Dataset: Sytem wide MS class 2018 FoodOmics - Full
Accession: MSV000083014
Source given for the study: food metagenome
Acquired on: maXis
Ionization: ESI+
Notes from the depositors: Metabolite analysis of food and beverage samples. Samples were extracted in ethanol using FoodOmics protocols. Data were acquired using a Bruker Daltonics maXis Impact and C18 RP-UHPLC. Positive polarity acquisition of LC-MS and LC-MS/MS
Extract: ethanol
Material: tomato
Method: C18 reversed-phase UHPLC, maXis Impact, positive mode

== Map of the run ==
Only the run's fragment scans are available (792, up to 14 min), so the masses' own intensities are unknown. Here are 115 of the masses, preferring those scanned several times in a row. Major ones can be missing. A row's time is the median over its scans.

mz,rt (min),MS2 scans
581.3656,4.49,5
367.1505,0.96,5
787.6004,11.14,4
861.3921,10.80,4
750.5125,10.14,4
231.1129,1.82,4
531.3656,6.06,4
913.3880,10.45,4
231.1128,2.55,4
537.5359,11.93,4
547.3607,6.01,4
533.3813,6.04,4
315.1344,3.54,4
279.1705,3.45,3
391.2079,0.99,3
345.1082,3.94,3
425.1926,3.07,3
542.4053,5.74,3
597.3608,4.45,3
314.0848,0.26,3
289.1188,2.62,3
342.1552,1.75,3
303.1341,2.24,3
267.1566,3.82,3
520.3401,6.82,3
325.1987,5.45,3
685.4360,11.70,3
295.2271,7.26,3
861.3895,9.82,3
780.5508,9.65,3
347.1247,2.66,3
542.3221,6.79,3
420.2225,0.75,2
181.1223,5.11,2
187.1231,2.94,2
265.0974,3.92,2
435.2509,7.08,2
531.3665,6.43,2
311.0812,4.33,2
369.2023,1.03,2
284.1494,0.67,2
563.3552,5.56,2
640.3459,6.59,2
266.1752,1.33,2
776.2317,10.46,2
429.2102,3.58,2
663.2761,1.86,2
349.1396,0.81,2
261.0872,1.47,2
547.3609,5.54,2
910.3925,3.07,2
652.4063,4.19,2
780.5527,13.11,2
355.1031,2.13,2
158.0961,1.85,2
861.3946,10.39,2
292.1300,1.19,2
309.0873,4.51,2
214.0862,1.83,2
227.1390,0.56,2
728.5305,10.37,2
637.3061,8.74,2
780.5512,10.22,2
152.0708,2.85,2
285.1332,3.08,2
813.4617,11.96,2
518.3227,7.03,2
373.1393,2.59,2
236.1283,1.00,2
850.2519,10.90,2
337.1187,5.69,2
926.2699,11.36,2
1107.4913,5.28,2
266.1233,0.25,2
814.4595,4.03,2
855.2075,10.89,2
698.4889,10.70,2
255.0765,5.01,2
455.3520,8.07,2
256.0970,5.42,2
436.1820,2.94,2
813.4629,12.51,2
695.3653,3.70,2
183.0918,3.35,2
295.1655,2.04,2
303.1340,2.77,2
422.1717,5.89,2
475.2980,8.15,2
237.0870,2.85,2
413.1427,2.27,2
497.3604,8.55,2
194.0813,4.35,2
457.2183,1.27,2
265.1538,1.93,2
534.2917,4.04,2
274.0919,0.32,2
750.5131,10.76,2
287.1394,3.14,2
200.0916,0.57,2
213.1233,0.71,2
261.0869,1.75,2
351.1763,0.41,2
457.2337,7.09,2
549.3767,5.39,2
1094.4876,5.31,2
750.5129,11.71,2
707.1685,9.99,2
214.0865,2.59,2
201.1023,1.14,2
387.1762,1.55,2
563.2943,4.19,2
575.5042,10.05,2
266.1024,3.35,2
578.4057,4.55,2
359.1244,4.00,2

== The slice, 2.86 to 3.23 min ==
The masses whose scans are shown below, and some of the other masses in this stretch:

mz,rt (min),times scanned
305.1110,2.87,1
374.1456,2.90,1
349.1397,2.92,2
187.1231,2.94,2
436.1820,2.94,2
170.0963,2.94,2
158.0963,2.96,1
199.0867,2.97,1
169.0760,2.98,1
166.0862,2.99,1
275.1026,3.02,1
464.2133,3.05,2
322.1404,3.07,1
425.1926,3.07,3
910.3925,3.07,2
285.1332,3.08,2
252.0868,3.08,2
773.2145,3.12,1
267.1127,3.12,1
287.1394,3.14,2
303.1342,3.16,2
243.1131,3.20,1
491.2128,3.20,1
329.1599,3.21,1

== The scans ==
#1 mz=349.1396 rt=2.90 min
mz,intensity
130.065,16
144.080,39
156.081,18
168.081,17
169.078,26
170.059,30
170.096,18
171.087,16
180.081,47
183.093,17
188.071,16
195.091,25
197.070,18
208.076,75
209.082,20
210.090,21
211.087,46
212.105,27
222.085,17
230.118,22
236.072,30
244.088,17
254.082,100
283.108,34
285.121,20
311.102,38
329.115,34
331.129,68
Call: C17H21N2O6+; most likely C17H20N2O6 as [M+H]+. No structure assigned.
Assigned peaks: m/z 331.129 C17H19N2O5+ (H2O lost); m/z 285.121 C13H19NO6+•; m/z 283.108 C16H15N2O3+; m/z 254.082 C15H12NO3+; m/z 236.072 C15H10NO2+; m/z 230.118 C14H16NO2+; m/z 212.105 C11H16O4+•; m/z 211.087 C13H11N2O+; m/z 208.076 C14H10NO+; m/z 197.070 C12H9N2O+; m/z 195.091 C13H11N2+; m/z 188.071 C11H10NO2+; m/z 180.081 C13H10N+; m/z 170.096 C12H12N+; m/z 170.059 C11H8NO+; m/z 168.081 C12H10N+; m/z 156.081 C11H10N+; m/z 144.080 C10H10N+; m/z 130.065 C9H8N+

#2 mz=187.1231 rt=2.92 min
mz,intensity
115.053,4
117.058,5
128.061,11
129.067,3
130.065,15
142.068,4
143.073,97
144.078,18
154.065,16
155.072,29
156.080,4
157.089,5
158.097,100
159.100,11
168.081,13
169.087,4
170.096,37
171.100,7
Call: [M+H]+ of C12H14N2; best candidate, uncertain: Tetrahydroharman, CC1NCCc2c1[nH]c1ccccc21.
Assigned peaks: m/z 170.096 C12H12N+ (NH3 lost); m/z 158.097 C11H12N+ (CH3N lost); m/z 155.072 C11H9N+•; m/z 143.073 C10H9N+•; m/z 130.065 C9H8N+ (C3H7N lost); m/z 128.061 C10H8+•
Ranked candidates for C12H14N2 [M+H]+: Tetrahydroharman, CC1NCCc2c1[nH]c1ccccc21, p=0.63; 1-methyl-2,3,4,5-tetrahydro-1H-pyrido[4,3-b]indole, CC1NCCc2[nH]c3ccccc3c21, p=0.06; something else, p=0.31

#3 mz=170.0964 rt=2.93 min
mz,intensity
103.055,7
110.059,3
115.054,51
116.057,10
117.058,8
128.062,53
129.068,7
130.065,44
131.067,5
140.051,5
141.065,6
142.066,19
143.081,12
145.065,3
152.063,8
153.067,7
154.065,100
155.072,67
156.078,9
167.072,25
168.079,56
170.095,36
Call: Comes out with scan 2, and together they fit one molecule, C12H14N2, as [M+H]+ there and [M+H-NH3]+ here. So this ion is probably C12H12N+.
Assigned peaks: m/z 170.095 C12H12N+ (precursor); m/z 155.072 C11H9N+•; m/z 154.065 C11H8N+ (CH4 lost); m/z 142.066 C10H8N+ (C2H4 lost); m/z 130.065 C9H8N+ (C3H4 lost); m/z 128.062 C10H8+•; m/z 115.054 C9H7+ (C3H5N lost); m/z 103.055 C8H7+ (C4H5N lost)

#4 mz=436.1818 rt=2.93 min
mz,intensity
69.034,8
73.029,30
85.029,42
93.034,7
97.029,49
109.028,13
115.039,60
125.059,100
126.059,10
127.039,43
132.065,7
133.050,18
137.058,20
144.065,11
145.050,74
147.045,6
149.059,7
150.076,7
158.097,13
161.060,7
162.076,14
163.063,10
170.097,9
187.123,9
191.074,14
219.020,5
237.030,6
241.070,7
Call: C18H30NO11+; most likely C18H26O11 as [M+NH4]+. No structure assigned.
Assigned peaks: m/z 241.070 C11H13O6+; m/z 170.097 C12H12N+; m/z 162.076 C6H12NO4+; m/z 161.060 C10H9O2+; m/z 158.097 C11H12N+; m/z 150.076 C5H12NO4+; m/z 149.059 C9H9O2+; m/z 147.045 C9H7O2+; m/z 145.050 C6H9O4+; m/z 133.050 C5H9O4+; m/z 127.039 C6H7O3+; m/z 125.059 C7H9O2+; m/z 115.039 C5H7O3+; m/z 109.028 C6H5O2+; m/z 97.029 C5H5O2+; m/z 85.029 C4H5O2+; m/z 73.029 C3H5O2+; m/z 69.034 C4H5O+

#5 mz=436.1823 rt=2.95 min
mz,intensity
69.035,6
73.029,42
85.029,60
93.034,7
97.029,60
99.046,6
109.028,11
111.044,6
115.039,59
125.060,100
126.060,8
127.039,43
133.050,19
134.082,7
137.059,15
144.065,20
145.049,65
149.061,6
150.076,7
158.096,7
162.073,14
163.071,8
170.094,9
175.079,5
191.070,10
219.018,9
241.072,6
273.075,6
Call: Composition C18H30NO11+; not identified further.
Assigned peaks: m/z 273.075 C15H13O5+; m/z 241.072 C11H13O6+; m/z 191.070 C11H11O3+; m/z 158.096 C11H12N+; m/z 150.076 C5H12NO4+; m/z 145.049 C6H9O4+; m/z 137.059 C8H9O2+; m/z 133.050 C5H9O4+; m/z 127.039 C6H7O3+; m/z 125.060 C7H9O2+; m/z 115.039 C5H7O3+; m/z 111.044 C6H7O2+; m/z 109.028 C6H5O2+; m/z 97.029 C5H5O2+; m/z 93.034 C6H5O+; m/z 85.029 C4H5O2+; m/z 73.029 C3H5O2+

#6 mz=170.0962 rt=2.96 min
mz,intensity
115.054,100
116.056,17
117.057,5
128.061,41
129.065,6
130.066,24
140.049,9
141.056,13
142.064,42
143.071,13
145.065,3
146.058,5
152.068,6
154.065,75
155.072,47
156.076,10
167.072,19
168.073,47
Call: Elutes with scan 2, and together they fit one molecule, C12H14N2, as [M+H]+ there and [M+H-NH3]+ here. That would make the ion C12H12N+.
Assigned peaks: m/z 155.072 C11H9N+•; m/z 154.065 C11H8N+ (CH4 lost); m/z 142.064 C10H8N+ (C2H4 lost); m/z 140.049 C10H6N+ (C2H6 lost); m/z 130.066 C9H8N+ (C3H4 lost); m/z 128.061 C10H8+•; m/z 115.054 C9H7+ (C3H5N lost)

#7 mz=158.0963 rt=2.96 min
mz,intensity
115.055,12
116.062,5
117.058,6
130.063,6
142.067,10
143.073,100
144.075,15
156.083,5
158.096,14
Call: Composition C11H12N+; not identified further. Possibly formed in the source.
Assigned peaks: m/z 158.096 C11H12N+ (precursor); m/z 143.073 C10H9N+•; m/z 115.055 C9H7+ (C2H5N lost)

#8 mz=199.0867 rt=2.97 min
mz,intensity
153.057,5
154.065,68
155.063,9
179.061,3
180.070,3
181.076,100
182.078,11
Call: C12H11N2O+; most likely C12H10N2O as [M+H]+. No structure assigned.
Assigned peaks: m/z 181.076 C12H9N2+ (H2O lost); m/z 154.065 C11H8N+ (CH3NO lost)
Ranked candidates for C12H10N2O [M+H]+: OCc1nccc2c1[nH]c1ccccc12, p=0.19; 9H-pyrido[3,4-b]indol-3-ylmethanol, OCc1cc2c(cn1)[nH]c1ccccc12, p=0.12; something else, p=0.69

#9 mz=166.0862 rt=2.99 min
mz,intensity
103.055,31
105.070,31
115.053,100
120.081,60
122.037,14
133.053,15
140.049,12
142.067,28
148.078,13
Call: C9H12NO2+; most likely C9H11NO2 as [M+H]+. No structure assigned.

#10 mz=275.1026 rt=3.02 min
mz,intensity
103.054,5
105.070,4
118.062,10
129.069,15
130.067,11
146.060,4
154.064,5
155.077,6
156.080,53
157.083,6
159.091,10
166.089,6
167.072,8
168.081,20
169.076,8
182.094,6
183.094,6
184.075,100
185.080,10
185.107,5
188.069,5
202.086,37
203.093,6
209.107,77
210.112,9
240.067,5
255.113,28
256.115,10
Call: Formula only (level 4): C14H14N2O4, [M+H]+.
Assigned peaks: m/z 202.086 C12H12NO2+ (C2H3NO2 lost); m/z 185.107 C12H13N2+ (C2H2O4 lost); m/z 184.075 C12H10NO+ (C2H5NO3 lost); m/z 169.076 C11H9N2+; m/z 168.081 C12H10N+; m/z 159.091 C10H11N2+; m/z 156.080 C11H10N+; m/z 154.064 C11H8N+; m/z 146.060 C9H8NO+; m/z 129.069 C10H9+; m/z 105.070 C8H9+; m/z 103.054 C8H7+

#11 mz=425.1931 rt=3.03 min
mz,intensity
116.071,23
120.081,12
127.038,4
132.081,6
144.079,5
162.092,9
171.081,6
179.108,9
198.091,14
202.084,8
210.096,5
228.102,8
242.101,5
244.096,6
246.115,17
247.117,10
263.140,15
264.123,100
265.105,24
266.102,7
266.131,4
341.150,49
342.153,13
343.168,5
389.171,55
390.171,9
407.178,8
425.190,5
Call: C20H29N2O8+; most likely C20H28N2O8 as [M+H]+. No structure assigned. Class: Carboxylic acids and derivatives.
Assigned peaks: m/z 425.190 C20H29N2O8+ (precursor); m/z 389.171 C20H25N2O6+ (2 H2O lost); m/z 341.150 C19H21N2O4+; m/z 266.102 C13H16NO5+; m/z 264.123 C14H18NO4+; m/z 263.140 C14H19N2O3+; m/z 247.117 C11H19O6+; m/z 246.115 C17H14N2+•; m/z 244.096 C14H14NO3+; m/z 242.101 C11H16NO5+; m/z 228.102 C14H14NO2+; m/z 198.091 C13H12NO+; m/z 171.081 C12H11O+; m/z 162.092 C10H12NO+; m/z 132.081 C9H10N+; m/z 120.081 C8H10N+; m/z 116.071 C5H10NO2+
Ranked candidates for C20H28N2O8 [M+H]+: O=C(CNC(Cc1ccccc1)C(=O)N1CCCC1C(=O)O)C(O)C(O)C(O)CO (in silico), p=0.13; O=C(O)C1CCCN1C(=O)C(Cc1ccccc1)NCC1(O)OC(CO)C(O)C1O (in silico), p=0.04; something else, p=0.83

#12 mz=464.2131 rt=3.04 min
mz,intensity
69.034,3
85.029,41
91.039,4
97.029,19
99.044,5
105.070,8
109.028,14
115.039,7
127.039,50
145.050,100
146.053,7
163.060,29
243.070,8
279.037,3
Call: C20H34NO11+; most likely C20H30O11 as [M+NH4]+. No structure assigned. Class: Organooxygen compounds.
Assigned peaks: m/z 243.070 C7H15O9+; m/z 163.060 C6H11O5+; m/z 145.050 C6H9O4+; m/z 127.039 C6H7O3+; m/z 115.039 C5H7O3+; m/z 109.028 C6H5O2+; m/z 105.070 C8H9+; m/z 99.044 C5H7O2+; m/z 97.029 C5H5O2+; m/z 91.039 C3H7O3+; m/z 85.029 C4H5O2+
Ranked candidates for C20H30O11 [M+NH4]+: OCC1OC(OCC2OC(OCCc3ccccc3)C(O)C(O)C2O)C(O)C(O)C1O, p=0.13; Phenethyl sophoroside, OCC1OC(OC2C(OCCc3ccccc3)OC(CO)C(O)C2O)C(O)C(O)C1O, p=0.07; something else, p=0.80

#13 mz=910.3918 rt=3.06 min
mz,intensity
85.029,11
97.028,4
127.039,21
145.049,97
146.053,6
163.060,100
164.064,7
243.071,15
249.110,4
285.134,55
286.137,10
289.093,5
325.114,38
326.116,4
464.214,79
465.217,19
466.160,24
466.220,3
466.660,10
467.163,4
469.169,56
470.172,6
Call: Comes out with scan 12, and the two masses fit one molecule, C20H30O11, as [M+NH4]+ there and [2M+NH4]+ here. [2M+NH4]+ of C20H30O11; a weak lead is OCC1OC(OCC2OC(OCCc3ccccc3)C(O)C(O)C2O)C(O)C(O)C1O or something close to it. Class: Organooxygen compounds. This ion alone may not settle the call.
Assigned peaks: m/z 469.169 C22H29O11+; m/z 466.160 C36H20N+; m/z 464.214 C20H34NO11+; m/z 325.114 C12H21O10+; m/z 289.093 C12H17O8+; m/z 285.134 C14H21O6+; m/z 243.071 C7H15O9+; m/z 163.060 C6H11O5+; m/z 145.049 C6H9O4+; m/z 127.039 C6H7O3+; m/z 85.029 C4H5O2+

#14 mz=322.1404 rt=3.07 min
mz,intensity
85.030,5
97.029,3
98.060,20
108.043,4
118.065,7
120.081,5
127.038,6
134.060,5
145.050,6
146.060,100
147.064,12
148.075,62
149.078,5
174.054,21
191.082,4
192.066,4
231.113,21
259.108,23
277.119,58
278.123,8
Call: Composition C15H20N3O5+; not identified further.
Assigned peaks: m/z 277.119 C14H17N2O4+ (CH3NO lost); m/z 259.108 C14H15N2O3+ (CH5NO2 lost); m/z 231.113 C13H15N2O2+ (C2H5NO3 lost); m/z 174.054 C10H8NO2+; m/z 148.075 C9H10NO+; m/z 146.060 C9H8NO+; m/z 145.050 C6H9O4+; m/z 134.060 C8H8NO+; m/z 120.081 C8H10N+; m/z 118.065 C8H8N+; m/z 98.060 C5H8NO+

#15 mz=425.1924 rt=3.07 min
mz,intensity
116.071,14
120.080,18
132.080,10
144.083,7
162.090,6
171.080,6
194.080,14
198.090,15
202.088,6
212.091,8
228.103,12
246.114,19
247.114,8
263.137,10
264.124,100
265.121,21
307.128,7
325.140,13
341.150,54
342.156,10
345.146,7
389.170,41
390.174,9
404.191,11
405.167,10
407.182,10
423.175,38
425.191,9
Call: C20H29N2O8+; most likely C20H28N2O8 as [M+H]+. No structure assigned. Class: Carboxylic acids and derivatives.
Assigned peaks: m/z 425.191 C20H29N2O8+ (precursor); m/z 407.182 C20H27N2O7+ (H2O lost); m/z 389.170 C20H25N2O6+ (2 H2O lost); m/z 341.150 C19H21N2O4+; m/z 325.140 C15H21N2O6+; m/z 307.128 C15H19N2O5+; m/z 265.121 C18H17O2+; m/z 264.124 C14H18NO4+; m/z 246.114 C17H14N2+•; m/z 212.091 C10H14NO4+; m/z 171.080 C12H11O+; m/z 132.080 C9H10N+; m/z 120.080 C8H10N+; m/z 116.071 C5H10NO2+
Ranked candidates for C20H28N2O8 [M+H]+: O=C(CNC(Cc1ccccc1)C(=O)N1CCCC1C(=O)O)C(O)C(O)C(O)CO (in silico), p=0.19; O=C(O)C1CCCN1C(=O)C(Cc1ccccc1)NCC1(O)OC(CO)C(O)C1O (in silico), p=0.04; something else, p=0.77

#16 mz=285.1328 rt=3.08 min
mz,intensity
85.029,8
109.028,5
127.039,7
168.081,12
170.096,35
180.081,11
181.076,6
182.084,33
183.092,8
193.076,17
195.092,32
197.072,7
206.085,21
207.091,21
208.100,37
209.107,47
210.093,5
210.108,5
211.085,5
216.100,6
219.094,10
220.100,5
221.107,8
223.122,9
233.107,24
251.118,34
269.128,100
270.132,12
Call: By mass alone: 170.096 C12H12N+, 127.039 C6H7O3+, 85.029 C4H5O2+.

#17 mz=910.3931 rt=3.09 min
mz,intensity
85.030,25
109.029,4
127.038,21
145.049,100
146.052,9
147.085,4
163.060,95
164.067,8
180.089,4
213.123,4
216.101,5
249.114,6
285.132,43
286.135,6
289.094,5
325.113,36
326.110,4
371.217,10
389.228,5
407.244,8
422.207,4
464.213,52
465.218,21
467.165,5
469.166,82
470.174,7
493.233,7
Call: Appears at about the same time as scan 12, and together they fit one molecule, C20H30O11, as [M+NH4]+ there and [2M+NH4]+ here. So this ion is probably C40H64NO22+.
Assigned peaks: m/z 470.174 C32H24NO3+; m/z 469.166 C29H25O6+; m/z 467.165 C33H23O3+; m/z 464.213 C20H34NO11+; m/z 407.244 C23H35O6+; m/z 389.228 C30H29+; m/z 325.113 C12H21O10+; m/z 285.132 C14H21O6+; m/z 216.101 C13H14NO2+; m/z 163.060 C6H11O5+; m/z 145.049 C6H9O4+; m/z 127.038 C6H7O3+; m/z 109.029 C6H5O2+

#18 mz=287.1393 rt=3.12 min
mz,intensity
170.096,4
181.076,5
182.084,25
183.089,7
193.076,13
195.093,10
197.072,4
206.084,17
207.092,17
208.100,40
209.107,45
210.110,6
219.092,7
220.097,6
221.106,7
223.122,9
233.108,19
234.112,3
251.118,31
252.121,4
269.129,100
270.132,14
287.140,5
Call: C16H19N2O3+; most likely C16H18N2O3 as [M+H]+. No structure assigned. Class: Harmala alkaloids.
Assigned peaks: m/z 287.140 C16H19N2O3+ (precursor); m/z 269.129 C16H17N2O2+ (H2O lost); m/z 251.118 C16H15N2O+ (2 H2O lost); m/z 233.108 C16H13N2+ (3 H2O lost); m/z 223.122 C15H15N2+ (CH2O2 + H2O lost); m/z 221.106 C15H13N2+; m/z 220.097 C12H14NO3+ (C4H5N lost); m/z 219.092 C15H11N2+; m/z 209.107 C14H13N2+ (C2H6O3 lost); m/z 208.100 C14H12N2+•; m/z 207.092 C14H11N2+; m/z 206.084 C14H10N2+•; m/z 197.072 C12H9N2O+ (C4H10O2 lost); m/z 193.076 C13H9N2+; m/z 182.084 C12H10N2+•; m/z 181.076 C12H9N2+
Ranked candidates for C16H18N2O3 [M+H]+: 5-(9H-pyrido[3,4-b]indol-1-yl)pentane-1,2,5-triol, OCC(O)CCC(O)c1nccc2c1[nH]c1ccccc12 (in silico), p=0.07; CC(C(O)CO)C(O)c1nccc2c1[nH]c1ccccc12 (in silico), p=0.05; OCC(O)C(O)CCc1nccc2c1[nH]c1ccccc12 (in silico), p=0.03; something else, p=0.85

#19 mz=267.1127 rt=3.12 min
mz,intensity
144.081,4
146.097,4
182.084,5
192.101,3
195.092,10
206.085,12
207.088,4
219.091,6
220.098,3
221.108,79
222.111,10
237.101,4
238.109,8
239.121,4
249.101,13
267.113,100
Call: C16H15N2O2+; most likely C16H14N2O2 as [M+H]+. No structure assigned.
Assigned peaks: m/z 267.113 C16H15N2O2+ (precursor); m/z 249.101 C16H13N2O+ (H2O lost); m/z 238.109 C15H14N2O+•; m/z 221.108 C15H13N2+ (CH2O2 lost); m/z 219.091 C15H11N2+ (CH4O2 lost); m/z 195.092 C13H11N2+ (C3H4O2 lost); m/z 146.097 C10H12N+; m/z 144.081 C10H10N+

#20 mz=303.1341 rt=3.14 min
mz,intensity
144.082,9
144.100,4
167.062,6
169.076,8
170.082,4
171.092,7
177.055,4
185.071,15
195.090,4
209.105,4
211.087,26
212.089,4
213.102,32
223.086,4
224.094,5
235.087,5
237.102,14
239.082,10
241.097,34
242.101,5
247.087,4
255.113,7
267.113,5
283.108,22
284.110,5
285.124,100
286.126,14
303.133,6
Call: C16H19N2O4+; most likely C16H18N2O4 as [M+H]+. No structure assigned.
Assigned peaks: m/z 303.133 C16H19N2O4+ (precursor); m/z 285.124 C16H17N2O3+ (H2O lost); m/z 267.113 C16H15N2O2+ (2 H2O lost); m/z 255.113 C15H15N2O2+ (CH4O2 lost); m/z 241.097 C14H13N2O2+ (C2H6O2 lost); m/z 239.082 C14H11N2O2+; m/z 237.102 C15H13N2O+; m/z 235.087 C15H11N2O+; m/z 213.102 C13H13N2O+ (C3H6O3 lost); m/z 211.087 C13H11N2O+ (C3H8O3 lost); m/z 185.071 C11H9N2O+; m/z 171.092 C11H11N2+; m/z 170.082 C8H12NO3+; m/z 169.076 C11H9N2+

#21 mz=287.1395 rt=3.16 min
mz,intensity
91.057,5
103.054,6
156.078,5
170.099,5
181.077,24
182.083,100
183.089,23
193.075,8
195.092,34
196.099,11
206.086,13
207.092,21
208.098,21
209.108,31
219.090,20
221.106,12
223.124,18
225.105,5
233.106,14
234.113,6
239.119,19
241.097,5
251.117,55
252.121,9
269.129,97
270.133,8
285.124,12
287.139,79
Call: C16H19N2O3+; most likely C16H18N2O3 as [M+H]+. No structure assigned. Class: Harmala alkaloids.
Assigned peaks: m/z 287.139 C16H19N2O3+ (precursor); m/z 269.129 C16H17N2O2+ (H2O lost); m/z 251.117 C16H15N2O+ (2 H2O lost); m/z 241.097 C14H13N2O2+ (C2H6O lost); m/z 239.119 C15H15N2O+ (CH4O2 lost); m/z 234.113 C13H16NO3+ (C3H3N lost); m/z 221.106 C15H13N2+; m/z 209.108 C14H13N2+ (C2H6O3 lost); m/z 208.098 C11H14NO3+ (C5H5N lost); m/z 207.092 C14H11N2+; m/z 196.099 C13H12N2+•; m/z 195.092 C13H11N2+ (C3H8O3 lost); m/z 193.075 C13H9N2+; m/z 183.089 C9H13NO3+•; m/z 182.083 C12H10N2+•; m/z 103.054 C8H7+
Ranked candidates for C16H18N2O3 [M+H]+: 5-(9H-pyrido[3,4-b]indol-1-yl)pentane-1,2,5-triol, OCC(O)CCC(O)c1nccc2c1[nH]c1ccccc12 (in silico), p=0.07; CC(C(O)CO)C(O)c1nccc2c1[nH]c1ccccc12 (in silico), p=0.05; OCC(O)C(O)CCc1nccc2c1[nH]c1ccccc12 (in silico), p=0.03; something else, p=0.85

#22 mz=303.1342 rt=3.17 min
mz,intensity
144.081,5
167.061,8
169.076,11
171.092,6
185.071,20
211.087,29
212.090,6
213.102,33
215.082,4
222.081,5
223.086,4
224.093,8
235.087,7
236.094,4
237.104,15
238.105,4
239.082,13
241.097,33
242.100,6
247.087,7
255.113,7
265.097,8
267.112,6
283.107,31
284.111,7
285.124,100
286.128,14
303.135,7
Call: C16H19N2O4+; most likely C16H18N2O4 as [M+H]+. No structure assigned.
Assigned peaks: m/z 303.135 C16H19N2O4+ (precursor); m/z 285.124 C16H17N2O3+ (H2O lost); m/z 267.112 C16H15N2O2+ (2 H2O lost); m/z 255.113 C15H15N2O2+ (CH4O2 lost); m/z 241.097 C14H13N2O2+ (C2H6O2 lost); m/z 239.082 C14H11N2O2+; m/z 235.087 C15H11N2O+; m/z 213.102 C13H13N2O+ (C3H6O3 lost); m/z 211.087 C13H11N2O+ (C3H8O3 lost); m/z 185.071 C11H9N2O+; m/z 171.092 C11H11N2+; m/z 169.076 C11H9N2+; m/z 167.061 C11H7N2+; m/z 144.081 C10H10N+

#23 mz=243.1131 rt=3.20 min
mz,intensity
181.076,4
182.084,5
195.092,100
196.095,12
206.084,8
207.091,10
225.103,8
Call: C14H15N2O2+; most likely C14H14N2O2 as [M+H]+. No structure assigned. Class: Harmala alkaloids.
Assigned peaks: m/z 225.103 C14H13N2O+ (H2O lost); m/z 207.091 C14H11N2+ (2 H2O lost); m/z 195.092 C13H11N2+ (CH4O2 lost); m/z 181.076 C12H9N2+ (C2H6O2 lost)
Ranked candidates for C14H14N2O2 [M+H]+: Fusarindole C, OCCC(O)c1nccc2c1[nH]c1ccccc12, p=0.45; 2-(10-hydroxyphenazin-5-yl)ethanol, OCCN1c2ccccc2N(O)c2ccccc21, p=0.13; Cordysinin E, OCC(O)Cc1nccc2c1[nH]c1ccccc12, p=0.05; something else, p=0.37

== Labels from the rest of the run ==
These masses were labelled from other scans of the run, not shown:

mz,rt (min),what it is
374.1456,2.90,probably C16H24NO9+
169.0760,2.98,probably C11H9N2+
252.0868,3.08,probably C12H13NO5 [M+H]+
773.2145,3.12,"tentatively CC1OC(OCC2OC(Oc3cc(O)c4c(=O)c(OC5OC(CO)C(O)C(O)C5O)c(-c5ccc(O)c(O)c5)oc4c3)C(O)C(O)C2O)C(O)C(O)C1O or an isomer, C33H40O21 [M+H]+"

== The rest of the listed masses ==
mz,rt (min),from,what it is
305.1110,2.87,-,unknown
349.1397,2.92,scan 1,probably C17H20N2O6 [M+H]+
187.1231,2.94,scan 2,"tentatively Tetrahydroharman, C12H14N2 [M+H]+"
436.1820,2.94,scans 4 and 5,probably C18H26O11 [M+NH4]+
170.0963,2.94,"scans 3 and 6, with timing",probably [M+H-NH3]+ of the molecule that gives 187.1231 (tentatively Tetrahydroharman)
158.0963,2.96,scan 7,probably C11H12N+
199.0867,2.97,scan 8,probably C12H10N2O [M+H]+
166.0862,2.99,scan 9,probably C9H11NO2 [M+H]+
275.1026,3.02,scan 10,probably C14H14N2O4 [M+H]+
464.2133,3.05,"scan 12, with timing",probably [M+NH4]+ of the molecule that gives 910.3925 (C20H30O11)
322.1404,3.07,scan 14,C15H20N3O5+
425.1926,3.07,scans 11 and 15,probably C20H28N2O8 [M+H]+
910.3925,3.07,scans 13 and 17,"tentatively OCC1OC(OCC2OC(OCCc3ccccc3)C(O)C(O)C2O)C(O)C(O)C1O or an isomer, C20H30O11 [2M+NH4]+"
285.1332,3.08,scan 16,unknown
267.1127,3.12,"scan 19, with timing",probably [M+H-2H2O]+ of the molecule that gives 303.1342 (C16H18N2O4)
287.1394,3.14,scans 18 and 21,probably C16H18N2O3 [M+H]+
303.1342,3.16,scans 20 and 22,probably C16H18N2O4 [M+H]+
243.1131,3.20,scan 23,probably C14H14N2O2 [M+H]+
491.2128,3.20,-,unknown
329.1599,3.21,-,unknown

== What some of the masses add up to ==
- At 2.94 min, 2 masses probably come from one molecule, tentatively Tetrahydroharman (C12H14N2): 187.1231 [M+H]+ and 170.0963 [M+H-NH3]+.
- At 3.07 min, 2 masses probably come from one molecule, tentatively OCC1OC(OCC2OC(OCCc3ccccc3)C(O)C(O)C2O)C(O)C(O)C1O or an isomer (C20H30O11): 910.3925 [2M+NH4]+ and 464.2133 [M+NH4]+.
- At 3.16 min, 2 masses probably come from one molecule, C16H18N2O4: 303.1342 [M+H]+ and 267.1127 [M+H-2H2O]+.